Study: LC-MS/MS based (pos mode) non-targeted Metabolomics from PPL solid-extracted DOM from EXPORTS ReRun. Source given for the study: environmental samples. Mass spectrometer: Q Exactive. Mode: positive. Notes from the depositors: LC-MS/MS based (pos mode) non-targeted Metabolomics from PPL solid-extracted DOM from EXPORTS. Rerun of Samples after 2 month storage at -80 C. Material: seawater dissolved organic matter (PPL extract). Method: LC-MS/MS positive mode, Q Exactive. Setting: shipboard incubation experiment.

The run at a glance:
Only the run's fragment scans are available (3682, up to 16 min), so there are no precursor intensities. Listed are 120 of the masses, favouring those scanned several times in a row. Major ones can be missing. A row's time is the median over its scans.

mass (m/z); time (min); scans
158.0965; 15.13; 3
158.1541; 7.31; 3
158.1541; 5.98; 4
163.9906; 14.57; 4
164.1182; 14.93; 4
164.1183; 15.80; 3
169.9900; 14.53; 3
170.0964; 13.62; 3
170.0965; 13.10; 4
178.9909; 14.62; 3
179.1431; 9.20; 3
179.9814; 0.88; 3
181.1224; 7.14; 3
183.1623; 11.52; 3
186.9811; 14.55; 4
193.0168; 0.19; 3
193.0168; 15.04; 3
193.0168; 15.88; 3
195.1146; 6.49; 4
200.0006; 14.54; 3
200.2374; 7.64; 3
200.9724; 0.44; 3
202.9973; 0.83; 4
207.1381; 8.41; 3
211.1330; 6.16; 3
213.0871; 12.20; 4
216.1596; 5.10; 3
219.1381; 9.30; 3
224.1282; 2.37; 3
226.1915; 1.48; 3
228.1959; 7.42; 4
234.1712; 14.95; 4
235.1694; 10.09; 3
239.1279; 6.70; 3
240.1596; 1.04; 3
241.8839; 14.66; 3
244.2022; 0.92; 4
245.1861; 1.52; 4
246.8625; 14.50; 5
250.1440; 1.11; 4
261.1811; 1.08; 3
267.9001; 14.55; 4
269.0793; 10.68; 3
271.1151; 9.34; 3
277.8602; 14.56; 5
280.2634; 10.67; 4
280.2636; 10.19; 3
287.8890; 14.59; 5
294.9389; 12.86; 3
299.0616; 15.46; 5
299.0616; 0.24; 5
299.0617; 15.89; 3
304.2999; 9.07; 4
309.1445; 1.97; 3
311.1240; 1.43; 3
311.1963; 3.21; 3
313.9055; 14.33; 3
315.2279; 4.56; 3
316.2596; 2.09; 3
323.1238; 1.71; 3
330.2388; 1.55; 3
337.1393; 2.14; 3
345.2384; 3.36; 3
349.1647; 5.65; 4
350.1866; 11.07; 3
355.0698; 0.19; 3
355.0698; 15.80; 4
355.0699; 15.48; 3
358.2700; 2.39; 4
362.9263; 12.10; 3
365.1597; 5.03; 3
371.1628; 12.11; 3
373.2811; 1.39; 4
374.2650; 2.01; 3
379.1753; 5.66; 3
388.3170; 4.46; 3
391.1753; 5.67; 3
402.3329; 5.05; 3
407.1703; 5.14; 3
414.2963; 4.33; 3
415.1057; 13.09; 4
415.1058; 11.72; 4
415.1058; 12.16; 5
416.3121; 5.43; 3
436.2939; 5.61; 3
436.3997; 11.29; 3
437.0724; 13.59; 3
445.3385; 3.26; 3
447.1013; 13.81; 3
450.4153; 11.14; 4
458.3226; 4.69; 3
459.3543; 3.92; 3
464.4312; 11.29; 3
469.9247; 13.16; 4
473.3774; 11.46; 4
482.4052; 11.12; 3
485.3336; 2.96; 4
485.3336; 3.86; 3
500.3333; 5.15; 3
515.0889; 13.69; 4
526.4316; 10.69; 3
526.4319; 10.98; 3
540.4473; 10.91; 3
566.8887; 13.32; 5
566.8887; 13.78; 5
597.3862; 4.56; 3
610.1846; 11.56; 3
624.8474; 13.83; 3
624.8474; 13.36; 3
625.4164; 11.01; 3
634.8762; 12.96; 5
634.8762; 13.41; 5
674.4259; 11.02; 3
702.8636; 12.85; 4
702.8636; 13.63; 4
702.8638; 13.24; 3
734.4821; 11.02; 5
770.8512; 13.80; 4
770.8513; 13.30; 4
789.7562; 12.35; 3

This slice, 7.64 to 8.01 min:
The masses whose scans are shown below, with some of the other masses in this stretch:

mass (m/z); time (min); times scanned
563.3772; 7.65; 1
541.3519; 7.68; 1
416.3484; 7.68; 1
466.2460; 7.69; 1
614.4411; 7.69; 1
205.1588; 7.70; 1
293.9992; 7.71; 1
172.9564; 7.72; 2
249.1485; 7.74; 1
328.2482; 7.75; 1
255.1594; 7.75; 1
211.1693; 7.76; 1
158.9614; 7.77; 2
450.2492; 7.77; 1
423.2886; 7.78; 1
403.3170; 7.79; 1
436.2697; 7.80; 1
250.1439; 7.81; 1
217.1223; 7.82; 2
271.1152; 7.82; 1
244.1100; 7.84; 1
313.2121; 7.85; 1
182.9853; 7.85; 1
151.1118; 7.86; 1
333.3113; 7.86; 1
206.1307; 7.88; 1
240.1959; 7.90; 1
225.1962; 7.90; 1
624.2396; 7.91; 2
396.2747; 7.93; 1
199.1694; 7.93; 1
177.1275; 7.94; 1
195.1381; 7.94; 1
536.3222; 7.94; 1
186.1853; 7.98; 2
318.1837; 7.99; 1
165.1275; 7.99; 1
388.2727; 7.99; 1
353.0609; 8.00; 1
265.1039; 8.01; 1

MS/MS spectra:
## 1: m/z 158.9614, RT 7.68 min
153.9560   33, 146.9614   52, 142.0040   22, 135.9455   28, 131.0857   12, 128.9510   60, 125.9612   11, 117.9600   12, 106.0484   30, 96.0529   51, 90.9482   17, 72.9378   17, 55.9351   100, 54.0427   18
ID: Likely salt cluster ion. Confidence 0.80.

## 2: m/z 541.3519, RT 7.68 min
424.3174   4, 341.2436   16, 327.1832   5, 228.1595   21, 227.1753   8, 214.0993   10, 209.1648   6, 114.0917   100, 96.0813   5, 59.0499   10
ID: By mass alone: 114.0917 C6H12NO+, 96.0813 C6H10N+. No formula scored well. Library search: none.

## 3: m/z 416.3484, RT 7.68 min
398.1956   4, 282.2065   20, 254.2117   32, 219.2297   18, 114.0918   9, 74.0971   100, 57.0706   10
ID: By mass alone: 114.0918 C6H12NO+, 74.0971 C4H12N+. Tentative formulas, best first: C22H46N3O4+, score 0.40. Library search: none.

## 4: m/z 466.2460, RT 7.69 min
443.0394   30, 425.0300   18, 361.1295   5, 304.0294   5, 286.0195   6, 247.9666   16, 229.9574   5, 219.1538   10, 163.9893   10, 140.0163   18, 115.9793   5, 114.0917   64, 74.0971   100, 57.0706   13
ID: By mass alone: 114.0917 C6H12NO+, 74.0971 C4H12N+. No formula scored well. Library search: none.

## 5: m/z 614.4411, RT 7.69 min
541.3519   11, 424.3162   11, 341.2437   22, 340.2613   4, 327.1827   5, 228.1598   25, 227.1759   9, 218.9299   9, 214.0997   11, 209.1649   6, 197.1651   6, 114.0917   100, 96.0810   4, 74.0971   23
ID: By mass alone: 114.0917 C6H12NO+, 74.0971 C4H12N+. No formula scored well. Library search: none.

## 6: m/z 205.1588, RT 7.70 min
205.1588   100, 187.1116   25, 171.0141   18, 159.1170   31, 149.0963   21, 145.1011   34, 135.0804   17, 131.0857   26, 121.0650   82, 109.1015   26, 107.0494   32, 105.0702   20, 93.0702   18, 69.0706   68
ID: Ion formula C14H21O+; adduct and structure open. Confidence 1.00.
Assigned peaks:
  69.0706 = C5H9+ (loss of C9H12O)
  93.0702 = C7H9+ (loss of C7H12O)
  105.0702 = C8H9+ (loss of C6H12O)
  107.0494 = C7H7O+ (loss of C7H14)
  109.1015 = C8H13+ (loss of C6H8O)
  121.0650 = C8H9O+ (loss of C6H12)
  131.0857 = C10H11+ (loss of C4H10O)
  135.0804 = C9H11O+ (loss of C5H10)
  145.1011 = C11H13+ (loss of C3H8O)
  149.0963 = C10H13O+ (loss of C4H8)
  159.1170 = C12H15+ (loss of C2H6O)
  205.1588 = C14H21O+ precursor

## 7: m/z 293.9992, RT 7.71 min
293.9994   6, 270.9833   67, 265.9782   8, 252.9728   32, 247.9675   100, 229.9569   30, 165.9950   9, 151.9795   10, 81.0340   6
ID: Likely inorganic or metal-containing ion. Confidence 0.80.

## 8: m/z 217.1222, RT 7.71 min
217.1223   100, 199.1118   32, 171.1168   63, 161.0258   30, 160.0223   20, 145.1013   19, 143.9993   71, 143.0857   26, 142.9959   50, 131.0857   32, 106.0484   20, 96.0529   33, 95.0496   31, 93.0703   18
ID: Ion formula C14H17O2+; adduct and structure open. Confidence 1.00.
Assigned peaks:
  93.0703 = C7H9+ (loss of C7H8O2)
  95.0496 = C6H7O+ (loss of C8H10O)
  131.0857 = C10H11+ (loss of C4H6O2)
  143.0857 = C11H11+ (loss of C3H6O2)
  145.1013 = C11H13+ (loss of C3H4O2)
  171.1168 = C13H15+ (loss of CH2O2)
  199.1118 = C14H15O+ (loss of H2O)
  217.1223 = C14H17O2+ precursor

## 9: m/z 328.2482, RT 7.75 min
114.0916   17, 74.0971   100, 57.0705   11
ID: Ion formula C18H34NO4+; adduct and structure open. Confidence 0.94.
Assigned peaks:
  57.0705 = C4H9+
  74.0971 = C4H12N+
  114.0916 = C6H12NO+

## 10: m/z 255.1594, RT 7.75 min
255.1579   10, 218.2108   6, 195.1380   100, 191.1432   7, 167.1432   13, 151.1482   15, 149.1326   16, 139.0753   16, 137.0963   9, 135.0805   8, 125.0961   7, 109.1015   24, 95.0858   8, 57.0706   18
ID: C14H23O4+; most likely C14H22O4 as [M+H]+. No structure assigned. Confidence 0.90.
Assigned peaks:
  57.0706 = C4H9+ (loss of C10H14O4)
  95.0858 = C7H11+ (loss of C7H12O4)
  109.1015 = C8H13+ (loss of C6H10O4)
  125.0961 = C8H13O+ (loss of C6H10O3)
  135.0805 = C9H11O+ (loss of C5H12O3)
  137.0963 = C9H13O+ (loss of C5H10O3)
  139.0753 = C8H11O2+ (loss of C6H12O2)
  149.1326 = C11H17+ (loss of C3H6O4)
  151.1482 = C11H19+ (loss of C3H4O4)
  167.1432 = C11H19O+ (loss of C3H4O3)
  191.1432 = C13H19O+ (loss of CH2O2 + H2O)
  195.1380 = C12H19O2+ (loss of C2H4O2)
  255.1579 = C14H23O4+ precursor

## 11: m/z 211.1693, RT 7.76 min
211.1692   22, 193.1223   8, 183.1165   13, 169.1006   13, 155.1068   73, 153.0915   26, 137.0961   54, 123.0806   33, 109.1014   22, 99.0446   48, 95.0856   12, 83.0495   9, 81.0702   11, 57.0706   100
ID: C13H23O2+; most likely C13H22O2 as [M+H]+. No structure assigned. Confidence 0.93.
Assigned peaks:
  57.0706 = C4H9+ (loss of C9H14O2)
  81.0702 = C6H9+ (loss of C7H14O2)
  83.0495 = C5H7O+ (loss of C8H16O)
  95.0856 = C7H11+ (loss of C6H12O2)
  99.0446 = C5H7O2+ (loss of C8H16)
  109.1014 = C8H13+ (loss of C5H10O2)
  123.0806 = C8H11O+ (loss of C5H12O)
  137.0961 = C9H13O+ (loss of C4H10O)
  153.0915 = C9H13O2+ (loss of C4H10)
  155.1068 = C9H15O2+ (loss of C4H8)
  211.1692 = C13H23O2+ precursor

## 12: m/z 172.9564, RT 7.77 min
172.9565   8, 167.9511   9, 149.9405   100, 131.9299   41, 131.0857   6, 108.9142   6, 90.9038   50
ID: Likely inorganic or metal-containing ion. Confidence 0.80.

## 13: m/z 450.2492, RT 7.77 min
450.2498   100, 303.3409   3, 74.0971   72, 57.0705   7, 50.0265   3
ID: By mass alone: 74.0971 C4H12N+, 57.0705 C4H9+. Tentative formulas, best first: C24H36NO7+, score 0.45. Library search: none.

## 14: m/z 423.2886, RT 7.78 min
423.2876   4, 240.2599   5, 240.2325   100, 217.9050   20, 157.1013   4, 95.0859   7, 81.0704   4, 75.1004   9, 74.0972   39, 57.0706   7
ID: Tentative composition C20H43N2O5S+. Confidence 0.70.
Possible structures for C20H42N2O5S [M+H]+ (probability):
  CCCCCCCCCCCC(=O)NCCC[N+](C)(C)CC(O)CS(=O)(=O)[O-] 50%
  none of these 50%
Assigned peaks:
  57.0706 = C4H9+
  74.0972 = C4H12N+
  81.0704 = C6H9+
  95.0859 = C7H11+
  157.1013 = C12H13+
  240.2325 = C15H30NO+ (loss of C5H13NO4S)
  423.2876 = C20H43N2O5S+ precursor

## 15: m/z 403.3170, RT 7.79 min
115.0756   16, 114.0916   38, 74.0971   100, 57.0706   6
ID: Tentative formulas, best first: C21H43N2O5+, score 0.68. Top candidate: [M+H]+ of C21H42N2O5. Under C21H43N2O5+: assigned product ions: 115.0756 C6H11O2+, 114.0916 C6H12NO+, 74.0971 C4H12N+, 57.0706 C4H9+. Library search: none.

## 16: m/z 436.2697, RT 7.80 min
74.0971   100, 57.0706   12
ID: Tentative composition C24H38NO6+. A better scan would help confirm this. Confidence 0.79.
Assigned peaks:
  57.0706 = C4H9+
  74.0971 = C4H12N+

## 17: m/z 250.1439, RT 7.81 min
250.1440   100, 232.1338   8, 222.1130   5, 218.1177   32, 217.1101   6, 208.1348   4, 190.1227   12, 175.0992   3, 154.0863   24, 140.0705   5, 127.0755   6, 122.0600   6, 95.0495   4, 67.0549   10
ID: Ion formula C14H20NO3+; adduct and structure open. Confidence 1.00.
Assigned peaks:
  67.0549 = C5H7+ (loss of C9H13NO3)
  95.0495 = C6H7O+ (loss of C8H13NO2)
  122.0600 = C7H8NO+ (loss of C7H12O2)
  127.0755 = C7H11O2+ (loss of C7H9NO)
  140.0705 = C7H10NO2+ (loss of C7H10O)
  154.0863 = C8H12NO2+ (loss of C6H8O)
  175.0992 = C11H13NO+•
  190.1227 = C12H16NO+ (loss of C2H4O2)
  208.1348 = C12H18NO2+ (loss of C2H2O)
  217.1101 = C13H15NO2+•
  218.1177 = C13H16NO2+ (loss of CH4O)
  222.1130 = C12H16NO3+ (loss of C2H4)
  232.1338 = C14H18NO2+ (loss of H2O)
  250.1440 = C14H20NO3+ precursor

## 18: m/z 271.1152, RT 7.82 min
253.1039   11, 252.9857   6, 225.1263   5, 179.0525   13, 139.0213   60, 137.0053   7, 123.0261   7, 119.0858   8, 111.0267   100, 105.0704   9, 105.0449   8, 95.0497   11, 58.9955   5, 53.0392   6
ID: C17H19OS+; most likely C17H18OS as [M+H]+. No structure assigned. Confidence 0.79.
Assigned peaks:
  53.0392 = C4H5+
  58.9955 = C2H3S+
  95.0497 = C6H7O+ (loss of C11H12S)
  105.0704 = C8H9+ (loss of C9H10OS)
  111.0267 = C6H7S+ (loss of C11H12O)
  119.0858 = C9H11+ (loss of C8H8OS)
  123.0261 = C7H7S+ (loss of C10H12O)
  137.0053 = C7H5OS+ (loss of C10H14)
  139.0213 = C7H7OS+ (loss of C10H12)
  179.0525 = C10H11OS+ (loss of C7H8)

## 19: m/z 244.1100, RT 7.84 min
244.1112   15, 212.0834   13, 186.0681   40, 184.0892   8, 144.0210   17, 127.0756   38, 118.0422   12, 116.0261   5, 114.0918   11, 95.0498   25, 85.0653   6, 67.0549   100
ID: Mass differences fit CH4O to 212.0834. By mass alone: 127.0756 C7H11O2+, 114.0918 C6H12NO+, 95.0498 C6H7O+, 85.0653 C5H9O+, 67.0549 C5H7+. Tentative formulas, best first: C11H19NO3P+, score 0.56; C12H19ClNO2+, score 0.14. Top candidate: [M+H]+ of C11H18NO3P. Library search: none.

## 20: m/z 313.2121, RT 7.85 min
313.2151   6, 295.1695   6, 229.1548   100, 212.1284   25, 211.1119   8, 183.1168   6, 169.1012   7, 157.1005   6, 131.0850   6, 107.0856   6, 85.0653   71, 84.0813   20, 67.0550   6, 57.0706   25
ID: Tentative composition C16H29N2O4+. Confidence 0.66.
Assigned peaks:
  57.0706 = C4H9+
  67.0550 = C5H7+
  84.0813 = C5H10N+
  85.0653 = C5H9O+
  107.0856 = C8H11+
  131.0850 = C10H11+
  169.1012 = C13H13+
  183.1168 = C14H15+
  212.1284 = C11H18NO3+ (loss of C5H11NO)
  229.1548 = C11H21N2O3+ (loss of C5H8O)
  313.2151 = C16H29N2O4+ precursor

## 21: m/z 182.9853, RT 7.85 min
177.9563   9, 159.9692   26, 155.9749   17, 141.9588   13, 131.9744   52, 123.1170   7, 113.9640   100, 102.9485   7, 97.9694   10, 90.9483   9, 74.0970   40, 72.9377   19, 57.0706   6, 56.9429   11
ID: Likely inorganic or metal-containing ion. Confidence 0.80.

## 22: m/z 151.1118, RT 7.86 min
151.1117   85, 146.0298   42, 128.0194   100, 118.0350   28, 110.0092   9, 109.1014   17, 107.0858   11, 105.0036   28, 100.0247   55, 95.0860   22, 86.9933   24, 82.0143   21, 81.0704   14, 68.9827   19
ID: Ion formula C10H15O+; adduct and structure open. Some main peaks are unassigned, so the spectrum may be mixed.

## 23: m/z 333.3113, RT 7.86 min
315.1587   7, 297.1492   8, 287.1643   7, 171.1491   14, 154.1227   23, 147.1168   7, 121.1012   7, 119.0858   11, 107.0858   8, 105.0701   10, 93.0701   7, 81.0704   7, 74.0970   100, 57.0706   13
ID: By mass alone: 121.1012 C9H13+, 119.0858 C9H11+, 107.0858 C8H11+, 105.0701 C8H9+, 93.0701 C7H9+, 81.0704 C6H9+, 74.0970 C4H12N+. Tentative formulas, best first: C18H41N2O3+, score 0.40. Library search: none.

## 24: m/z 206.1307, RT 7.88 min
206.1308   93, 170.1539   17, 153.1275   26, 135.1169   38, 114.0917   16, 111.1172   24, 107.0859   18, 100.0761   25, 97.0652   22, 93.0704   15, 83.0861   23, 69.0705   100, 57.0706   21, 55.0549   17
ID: Mass differences fit HCl to 170.1539. By mass alone: 153.1275 C10H17O+, 135.1169 C10H15+, 114.0917 C6H12NO+, 111.1172 C8H15+, 107.0859 C8H11+, 100.0761 C5H10NO+, 97.0652 C6H9O+, 93.0704 C7H9+, 83.0861 C6H11+, 69.0705 C5H9+. No formula scored well. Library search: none.

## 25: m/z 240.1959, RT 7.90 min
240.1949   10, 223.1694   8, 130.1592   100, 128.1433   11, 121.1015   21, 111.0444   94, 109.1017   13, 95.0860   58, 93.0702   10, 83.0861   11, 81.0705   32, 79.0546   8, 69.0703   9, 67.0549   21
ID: Ion formula C14H26NO2+; adduct and structure open. Confidence 0.99.
Assigned peaks:
  67.0549 = C5H7+ (loss of C9H19NO2)
  69.0703 = C5H9+ (loss of C9H17NO2)
  79.0546 = C6H7+ (loss of C8H19NO2)
  81.0705 = C6H9+ (loss of C8H17NO2)
  83.0861 = C6H11+ (loss of C8H15NO2)
  93.0702 = C7H9+ (loss of C7H17NO2)
  95.0860 = C7H11+ (loss of C7H15NO2)
  109.1017 = C8H13+ (loss of C6H13NO2)
  111.0444 = C6H7O2+ (loss of C8H19N)
  121.1015 = C9H13+ (loss of C5H13NO2)
  223.1694 = C14H23O2+ (loss of NH3)
  240.1949 = C14H26NO2+ precursor

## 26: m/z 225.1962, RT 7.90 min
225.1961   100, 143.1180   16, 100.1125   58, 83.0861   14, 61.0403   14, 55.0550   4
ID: [M+H]+ of C13H24N2O: Dicyclohexylurea, O=C(NC1CCCCC1)NC1CCCCC1. Confidence 1.00. Class: Organic carbonic acids and derivatives.
Possible structures for C13H24N2O [M+H]+ (probability):
  Dicyclohexylurea, O=C(NC1CCCCC1)NC1CCCCC1 100%
  none of these 0%
Assigned peaks:
  55.0550 = C4H7+ (loss of C9H18N2O)
  83.0861 = C6H11+ from *C1CCCCC1
  100.1125 = C6H14N+ from *NC1CCCCC1
  143.1180 = C7H15N2O+ from *NC(=O)NC1CCCCC1
  225.1961 = C13H25N2O+ precursor

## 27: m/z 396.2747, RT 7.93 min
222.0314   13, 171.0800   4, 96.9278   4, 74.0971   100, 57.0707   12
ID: Ion formula C22H38NO5+; adduct and structure open. Confidence 0.93.
Possible structures for C22H37NO5 [M+H]+ (probability):
  2-[1-(diethylamino)octyl]-3,4,5-trimethoxybenzoic acid, CCCCCCCC(c1c(C(=O)O)cc(OC)c(OC)c1OC)N(CC)CC 27%
  none of these 73%
Assigned peaks:
  57.0707 = C4H9+
  74.0971 = C4H12N+
  171.0800 = C12H11O+

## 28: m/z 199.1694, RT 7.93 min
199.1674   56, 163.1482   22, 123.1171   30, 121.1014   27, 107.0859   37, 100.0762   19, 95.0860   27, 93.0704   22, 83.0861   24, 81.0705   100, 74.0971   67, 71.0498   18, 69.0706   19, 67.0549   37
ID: Mass differences fit 2 H2O to 163.1482. By mass alone: 123.1171 C9H15+, 95.0860 C7H11+, 83.0861 C6H11+, 81.0705 C6H9+, 71.0498 C4H7O+, 69.0706 C5H9+, 67.0549 C5H7+. No formula scored well. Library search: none.

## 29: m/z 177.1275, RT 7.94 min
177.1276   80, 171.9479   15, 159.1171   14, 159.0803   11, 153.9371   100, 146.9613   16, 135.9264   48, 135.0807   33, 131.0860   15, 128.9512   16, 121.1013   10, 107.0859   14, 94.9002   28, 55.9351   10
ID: C12H17O+; most likely C12H16O as [M+H]+. No structure assigned. Some main peaks are unassigned, so the spectrum may be mixed.

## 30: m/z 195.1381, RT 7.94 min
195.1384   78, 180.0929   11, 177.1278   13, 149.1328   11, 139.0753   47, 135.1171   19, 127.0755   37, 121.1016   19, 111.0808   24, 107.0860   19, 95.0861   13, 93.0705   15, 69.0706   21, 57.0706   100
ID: Ion formula C12H19O2+; adduct and structure open. Confidence 1.00.
Assigned peaks:
  57.0706 = C4H9+ (loss of C8H10O2)
  69.0706 = C5H9+ (loss of C7H10O2)
  93.0705 = C7H9+ (loss of C5H10O2)
  95.0861 = C7H11+ (loss of C5H8O2)
  107.0860 = C8H11+ (loss of C4H8O2)
  111.0808 = C7H11O+ (loss of C5H8O)
  121.1016 = C9H13+ (loss of C3H6O2)
  127.0755 = C7H11O2+ (loss of C5H8)
  135.1171 = C10H15+ (loss of C2H4O2)
  139.0753 = C8H11O2+ (loss of C4H8)
  149.1328 = C11H17+ (loss of CH2O2)
  177.1278 = C12H17O+ (loss of H2O)
  195.1384 = C12H19O2+ precursor

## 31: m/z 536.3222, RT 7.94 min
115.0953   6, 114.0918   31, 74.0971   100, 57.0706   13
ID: By mass alone: 114.0918 C6H12NO+, 74.0971 C4H12N+. Tentative formulas, best first: C29H46NO8+, score 0.47. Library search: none.

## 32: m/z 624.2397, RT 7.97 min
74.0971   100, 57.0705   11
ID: By mass alone: 74.0971 C4H12N+, 57.0705 C4H9+. Tentative formulas, best first: C24H44NNaO14P+, score 0.17. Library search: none.

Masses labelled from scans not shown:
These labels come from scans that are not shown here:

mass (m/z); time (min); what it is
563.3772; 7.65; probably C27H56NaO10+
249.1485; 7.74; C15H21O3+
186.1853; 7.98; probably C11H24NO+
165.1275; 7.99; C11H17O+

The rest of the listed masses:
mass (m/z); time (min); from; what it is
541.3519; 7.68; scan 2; unknown
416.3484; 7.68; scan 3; unknown
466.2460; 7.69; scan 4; unknown
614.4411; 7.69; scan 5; unknown
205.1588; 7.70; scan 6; C14H21O+
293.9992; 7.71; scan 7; probably an inorganic or metal-containing ion
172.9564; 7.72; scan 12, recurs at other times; probably an inorganic or metal-containing ion (perhaps background, or a peak's tail)
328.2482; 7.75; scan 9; C18H34NO4+
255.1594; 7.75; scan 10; probably C14H22O4 [M+H]+
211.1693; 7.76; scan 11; probably C13H22O2 [M+H]+
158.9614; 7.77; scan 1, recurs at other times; probably a salt cluster ion (perhaps background, or a peak's tail)
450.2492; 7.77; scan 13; unknown
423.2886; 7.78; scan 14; tentatively C20H43N2O5S+
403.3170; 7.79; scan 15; unknown
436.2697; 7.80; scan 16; tentatively C24H38NO6+
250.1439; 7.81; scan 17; C14H20NO3+
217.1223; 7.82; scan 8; C14H17O2+
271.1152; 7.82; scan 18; probably C17H18OS [M+H]+
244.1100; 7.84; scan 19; unknown
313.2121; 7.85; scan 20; tentatively C16H29N2O4+
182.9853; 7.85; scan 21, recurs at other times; probably an inorganic or metal-containing ion (perhaps background, or a peak's tail)
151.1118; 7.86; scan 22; probably C10H15O+ (the spectrum may be mixed)
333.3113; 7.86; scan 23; unknown
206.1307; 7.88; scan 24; unknown
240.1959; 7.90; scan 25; C14H26NO2+
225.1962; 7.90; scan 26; Dicyclohexylurea, C13H24N2O [M+H]+, usually a lab contaminant
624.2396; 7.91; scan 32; unknown
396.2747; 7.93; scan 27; C22H38NO5+
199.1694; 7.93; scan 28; unknown
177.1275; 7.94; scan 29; probably C12H16O [M+H]+ (the spectrum may be mixed)
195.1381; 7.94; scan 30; C12H19O2+
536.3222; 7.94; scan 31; unknown
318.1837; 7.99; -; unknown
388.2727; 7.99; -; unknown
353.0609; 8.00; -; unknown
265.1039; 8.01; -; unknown